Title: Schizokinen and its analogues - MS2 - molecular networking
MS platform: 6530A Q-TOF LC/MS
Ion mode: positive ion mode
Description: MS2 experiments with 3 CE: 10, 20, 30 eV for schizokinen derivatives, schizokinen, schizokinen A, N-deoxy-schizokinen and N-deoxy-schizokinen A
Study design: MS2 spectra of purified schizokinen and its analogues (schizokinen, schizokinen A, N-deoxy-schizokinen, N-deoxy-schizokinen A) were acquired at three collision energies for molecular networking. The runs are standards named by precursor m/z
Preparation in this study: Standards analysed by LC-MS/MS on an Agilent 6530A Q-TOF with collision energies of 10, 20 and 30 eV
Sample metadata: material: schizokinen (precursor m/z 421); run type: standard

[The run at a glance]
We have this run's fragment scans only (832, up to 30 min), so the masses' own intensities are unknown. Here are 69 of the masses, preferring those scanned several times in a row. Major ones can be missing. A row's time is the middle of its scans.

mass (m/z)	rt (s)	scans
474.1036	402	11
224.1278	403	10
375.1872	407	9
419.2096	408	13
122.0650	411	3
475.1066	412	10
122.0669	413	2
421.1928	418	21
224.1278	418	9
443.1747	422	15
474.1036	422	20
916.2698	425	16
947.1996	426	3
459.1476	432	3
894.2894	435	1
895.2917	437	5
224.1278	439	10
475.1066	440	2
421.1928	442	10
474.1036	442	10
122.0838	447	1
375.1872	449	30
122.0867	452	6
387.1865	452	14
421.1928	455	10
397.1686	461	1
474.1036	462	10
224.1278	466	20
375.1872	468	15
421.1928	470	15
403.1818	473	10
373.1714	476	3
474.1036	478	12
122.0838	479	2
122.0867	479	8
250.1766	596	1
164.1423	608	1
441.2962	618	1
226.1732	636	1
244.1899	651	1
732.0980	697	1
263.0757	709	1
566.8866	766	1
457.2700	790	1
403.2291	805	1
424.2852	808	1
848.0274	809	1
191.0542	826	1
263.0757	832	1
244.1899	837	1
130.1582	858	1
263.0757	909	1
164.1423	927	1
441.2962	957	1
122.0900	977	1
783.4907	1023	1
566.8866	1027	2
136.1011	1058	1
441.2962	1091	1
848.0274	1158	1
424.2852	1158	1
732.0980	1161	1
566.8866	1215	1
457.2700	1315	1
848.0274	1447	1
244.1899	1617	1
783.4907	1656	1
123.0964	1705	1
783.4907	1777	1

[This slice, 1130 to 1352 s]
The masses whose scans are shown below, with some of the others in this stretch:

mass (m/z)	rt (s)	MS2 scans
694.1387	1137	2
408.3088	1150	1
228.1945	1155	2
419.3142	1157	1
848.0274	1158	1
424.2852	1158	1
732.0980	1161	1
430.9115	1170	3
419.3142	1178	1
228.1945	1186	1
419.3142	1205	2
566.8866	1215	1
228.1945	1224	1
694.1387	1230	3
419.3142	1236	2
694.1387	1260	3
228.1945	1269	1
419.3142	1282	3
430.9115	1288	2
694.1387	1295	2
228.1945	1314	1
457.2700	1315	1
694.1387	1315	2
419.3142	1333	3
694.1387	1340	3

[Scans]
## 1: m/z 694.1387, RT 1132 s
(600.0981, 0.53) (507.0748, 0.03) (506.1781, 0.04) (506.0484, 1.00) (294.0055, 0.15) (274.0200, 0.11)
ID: Tentatively c1ccc(OP2(Oc3ccccc3)=NP(Oc3ccccc3)(Oc3ccccc3)=NP(Oc3ccccc3)(Oc3ccccc3)=N2)cc1 (C36H30N3O6P3, [M+H]+).
Peaks: m/z 600.0981 C30H25N3O5P3+
Possible structures for C36H30N3O6P3 [M+H]+ (probability): 0.60 c1ccc(OP2(Oc3ccccc3)=NP(Oc3ccccc3)(Oc3ccccc3)=NP(Oc3ccccc3)(Oc3ccccc3)=N2)cc1; 0.40 none of these

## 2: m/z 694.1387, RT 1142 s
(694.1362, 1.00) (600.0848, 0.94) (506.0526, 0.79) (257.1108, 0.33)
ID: Best ion formula, uncertain: C36H31N3O6P3+. This scan alone may not settle the call.

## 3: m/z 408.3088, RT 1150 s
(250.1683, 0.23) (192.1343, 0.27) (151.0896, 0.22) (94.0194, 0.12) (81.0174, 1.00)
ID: Candidate ion formulas, none certain: C24H42NO4+, score 0.13.

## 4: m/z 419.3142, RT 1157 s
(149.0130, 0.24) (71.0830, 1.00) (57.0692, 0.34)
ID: Best ion formula, uncertain: C26H43O4+. Some main peaks are unassigned, so the spectrum may be mixed.

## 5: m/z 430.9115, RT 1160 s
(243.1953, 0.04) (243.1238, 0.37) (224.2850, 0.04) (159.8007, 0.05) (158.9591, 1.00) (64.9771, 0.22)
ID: Likely salt cluster ion.

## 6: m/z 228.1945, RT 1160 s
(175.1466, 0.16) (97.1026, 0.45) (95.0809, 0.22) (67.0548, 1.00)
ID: Best ion formula, uncertain: C13H26NO2+. This scan alone may not settle the call.
Peaks: m/z 67.0548 C5H7+; m/z 175.1466 C13H19+

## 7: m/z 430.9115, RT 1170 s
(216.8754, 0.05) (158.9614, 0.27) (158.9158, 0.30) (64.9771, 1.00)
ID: Likely salt cluster ion.

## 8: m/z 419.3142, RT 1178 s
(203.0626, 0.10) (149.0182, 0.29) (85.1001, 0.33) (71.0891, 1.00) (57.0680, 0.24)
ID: Ion formula C26H43O4+; adduct and structure open. This scan alone may not settle the call. Some main peaks are unassigned, so the spectrum may be mixed.

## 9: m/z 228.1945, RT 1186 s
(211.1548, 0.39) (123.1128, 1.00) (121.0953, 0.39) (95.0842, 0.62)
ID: Best ion formula, uncertain: C13H26NO2+. This scan alone may not settle the call. Some main peaks are unassigned, so the spectrum may be mixed.

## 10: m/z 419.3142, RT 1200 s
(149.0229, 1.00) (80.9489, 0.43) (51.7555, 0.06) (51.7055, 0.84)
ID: Ion formula C26H43O4+; adduct and structure open. This scan alone may not settle the call. Some main peaks are unassigned, so the spectrum may be mixed.

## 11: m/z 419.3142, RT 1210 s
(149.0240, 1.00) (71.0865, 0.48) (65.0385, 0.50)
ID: Ion C26H43O4+, likely [M+H]+ of C26H42O4; structure open.

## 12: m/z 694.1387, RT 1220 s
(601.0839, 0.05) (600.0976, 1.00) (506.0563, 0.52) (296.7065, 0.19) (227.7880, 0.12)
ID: Candidate ion formulas, none certain: C33H28NO16+, score 0.55. Top candidate: [M+NH4]+ of C33H24O16. Assuming C33H28NO16+: assigned product ions: 600.0976 C27H22NO15+, 506.0563 C21H16NO14+.

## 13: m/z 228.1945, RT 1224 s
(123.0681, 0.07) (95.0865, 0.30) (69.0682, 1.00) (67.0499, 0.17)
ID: Best ion formula, uncertain: C13H26NO2+. This scan alone may not settle the call. Some main peaks are unassigned, so the spectrum may be mixed.

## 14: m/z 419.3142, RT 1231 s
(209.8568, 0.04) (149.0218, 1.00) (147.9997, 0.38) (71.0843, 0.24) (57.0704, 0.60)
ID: Best ion formula, uncertain: C26H43O4+. Likely class: Benzene and substituted derivatives. This scan alone may not settle the call.
Peaks: m/z 57.0704 C4H9+; m/z 71.0843 C5H11+; m/z 149.0218 C8H5O3+
Possible structures for C26H42O4 [M+H]+ (probability): 0.28 Diisononyl phthalate, CC(C)CCCCCCOC(=O)c1ccccc1C(=O)OCCCCCCC(C)C; 0.04 Dinonyl phthalate, CCCCCCCCCOC(=O)c1ccccc1C(=O)OCCCCCCCCC; 0.03 Octyl decyl phthalate, CCCCCCCCCCOC(=O)c1ccccc1C(=O)OCCCCCCCC; 0.65 none of these

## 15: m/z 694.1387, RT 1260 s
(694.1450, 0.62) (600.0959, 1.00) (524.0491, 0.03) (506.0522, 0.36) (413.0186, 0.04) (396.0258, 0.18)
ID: Candidate ion formulas, none certain: C33H28NO16+, score 0.65. Assuming C33H28NO16+: assigned product ions: 600.0959 C27H22NO15+, 506.0522 C21H16NO14+.

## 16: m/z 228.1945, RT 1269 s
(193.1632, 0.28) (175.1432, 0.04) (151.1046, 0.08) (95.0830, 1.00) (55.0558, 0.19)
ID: Best ion formula, uncertain: C13H26NO2+. This scan alone may not settle the call. Some main peaks are unassigned, so the spectrum may be mixed.

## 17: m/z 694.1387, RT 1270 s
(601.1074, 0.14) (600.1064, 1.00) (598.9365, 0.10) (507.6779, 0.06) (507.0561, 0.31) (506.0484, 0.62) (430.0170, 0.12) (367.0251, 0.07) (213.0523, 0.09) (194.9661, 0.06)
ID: Best ion formula, uncertain: C36H31N3O6P3+. This scan alone may not settle the call.

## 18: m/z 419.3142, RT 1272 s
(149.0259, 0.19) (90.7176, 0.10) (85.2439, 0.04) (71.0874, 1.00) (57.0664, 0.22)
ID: Ion formula C26H43O4+; adduct and structure open. Some main peaks are unassigned, so the spectrum may be mixed.

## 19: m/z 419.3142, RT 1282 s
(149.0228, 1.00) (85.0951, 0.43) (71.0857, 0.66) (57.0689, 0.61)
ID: Ion C26H43O4+, likely [M+H]+ of C26H42O4; structure open. Likely class: Benzene and substituted derivatives.
Peaks: m/z 57.0689 C4H9+; m/z 71.0857 C5H11+; m/z 149.0228 C8H5O3+
Possible structures for C26H42O4 [M+H]+ (probability): 0.27 Diisononyl phthalate, CC(C)CCCCCCOC(=O)c1ccccc1C(=O)OCCCCCCC(C)C; 0.06 Maxacalcitol, C=C1C(=CC=C2CCCC3(C)C2CCC3C(C)OCCC(C)(C)O)CC(O)CC1O; 0.05 Octyl decyl phthalate, CCCCCCCCCCOC(=O)c1ccccc1C(=O)OCCCCCCCC; 0.05 CC(C)CCCCCCCCOC(=O)c1ccccc1C(=O)OCCCCC(C)C; 0.04 Dinonyl phthalate, CCCCCCCCCOC(=O)c1ccccc1C(=O)OCCCCCCCCC; 0.53 none of these

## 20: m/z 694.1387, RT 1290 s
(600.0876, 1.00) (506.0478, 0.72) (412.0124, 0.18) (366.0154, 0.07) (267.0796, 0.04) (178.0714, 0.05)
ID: Candidate ion formulas, none certain: C33H28NO16+, score 0.64. Top candidate: [M+NH4]+ of C33H24O16.

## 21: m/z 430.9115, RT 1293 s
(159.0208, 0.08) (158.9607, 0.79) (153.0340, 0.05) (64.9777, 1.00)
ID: Likely salt cluster ion.

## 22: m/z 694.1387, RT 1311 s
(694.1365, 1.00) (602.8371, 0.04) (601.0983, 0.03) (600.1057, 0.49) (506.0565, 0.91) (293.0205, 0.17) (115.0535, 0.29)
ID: Candidate ion formulas, none certain: C33H28NO16+, score 0.73. Assuming C33H28NO16+: assigned ions: 506.0565 C21H16NO14+, 115.0535 C9H7+.

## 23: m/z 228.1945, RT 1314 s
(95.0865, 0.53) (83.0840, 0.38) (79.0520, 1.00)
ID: Best ion formula, uncertain: C13H26NO2+. Some main peaks are unassigned, so the spectrum may be mixed.

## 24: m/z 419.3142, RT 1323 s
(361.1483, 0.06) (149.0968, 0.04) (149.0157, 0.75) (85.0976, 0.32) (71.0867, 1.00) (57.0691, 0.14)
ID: Best ion formula, uncertain: C26H43O4+.

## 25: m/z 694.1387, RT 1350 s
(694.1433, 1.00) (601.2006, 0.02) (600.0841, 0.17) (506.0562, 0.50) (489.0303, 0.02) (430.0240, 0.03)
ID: Candidate ion formulas, none certain: C33H28NO16+, score 0.57. Assuming C33H28NO16+: assigned product ions: 506.0562 C21H16NO14+, 430.0240 C15H12NO14+.

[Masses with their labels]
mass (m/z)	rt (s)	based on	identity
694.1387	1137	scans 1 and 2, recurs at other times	tentatively c1ccc(OP2(Oc3ccccc3)=NP(Oc3ccccc3)(Oc3ccccc3)=NP(Oc3ccccc3)(Oc3ccccc3)=N2)cc1, C36H30N3O6P3 [M+H]+, usually a lab contaminant (perhaps background, or a peak's tail)
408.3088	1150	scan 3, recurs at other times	unlabelled (perhaps background, or a peak's tail)
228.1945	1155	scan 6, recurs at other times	tentatively C13H26NO2+ (perhaps background, or a peak's tail)
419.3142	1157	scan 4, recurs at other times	tentatively C26H43O4+ (the spectrum may be mixed) (perhaps background, or a peak's tail)
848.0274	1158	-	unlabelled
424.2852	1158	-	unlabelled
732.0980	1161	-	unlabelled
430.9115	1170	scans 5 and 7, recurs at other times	probably a salt cluster ion (perhaps background, or a peak's tail)
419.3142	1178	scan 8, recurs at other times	probably C26H43O4+ (the spectrum may be mixed) (perhaps background, or a peak's tail)
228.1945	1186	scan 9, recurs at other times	tentatively C13H26NO2+ (the spectrum may be mixed) (perhaps background, or a peak's tail)
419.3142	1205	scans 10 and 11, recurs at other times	probably C26H42O4 [M+H]+ (perhaps background, or a peak's tail)
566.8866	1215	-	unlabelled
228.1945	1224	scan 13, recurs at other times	tentatively C13H26NO2+ (the spectrum may be mixed) (perhaps background, or a peak's tail)
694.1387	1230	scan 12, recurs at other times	unlabelled (perhaps background, or a peak's tail)
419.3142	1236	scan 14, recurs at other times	tentatively C26H43O4+ (perhaps background, or a peak's tail)
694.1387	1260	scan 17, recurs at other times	tentatively C36H31N3O6P3+ (perhaps background, or a peak's tail)
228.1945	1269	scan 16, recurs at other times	tentatively C13H26NO2+ (the spectrum may be mixed) (perhaps background, or a peak's tail)
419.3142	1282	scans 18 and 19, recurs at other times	probably C26H42O4 [M+H]+ (perhaps background, or a peak's tail)
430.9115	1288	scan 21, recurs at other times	probably a salt cluster ion (perhaps background, or a peak's tail)
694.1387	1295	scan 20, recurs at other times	unlabelled (perhaps background, or a peak's tail)
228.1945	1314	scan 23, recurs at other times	tentatively C13H26NO2+ (the spectrum may be mixed) (perhaps background, or a peak's tail)
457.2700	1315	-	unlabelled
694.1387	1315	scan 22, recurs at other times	unlabelled (perhaps background, or a peak's tail)
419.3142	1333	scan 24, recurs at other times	tentatively C26H43O4+ (perhaps background, or a peak's tail)
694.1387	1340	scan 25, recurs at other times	unlabelled (perhaps background, or a peak's tail)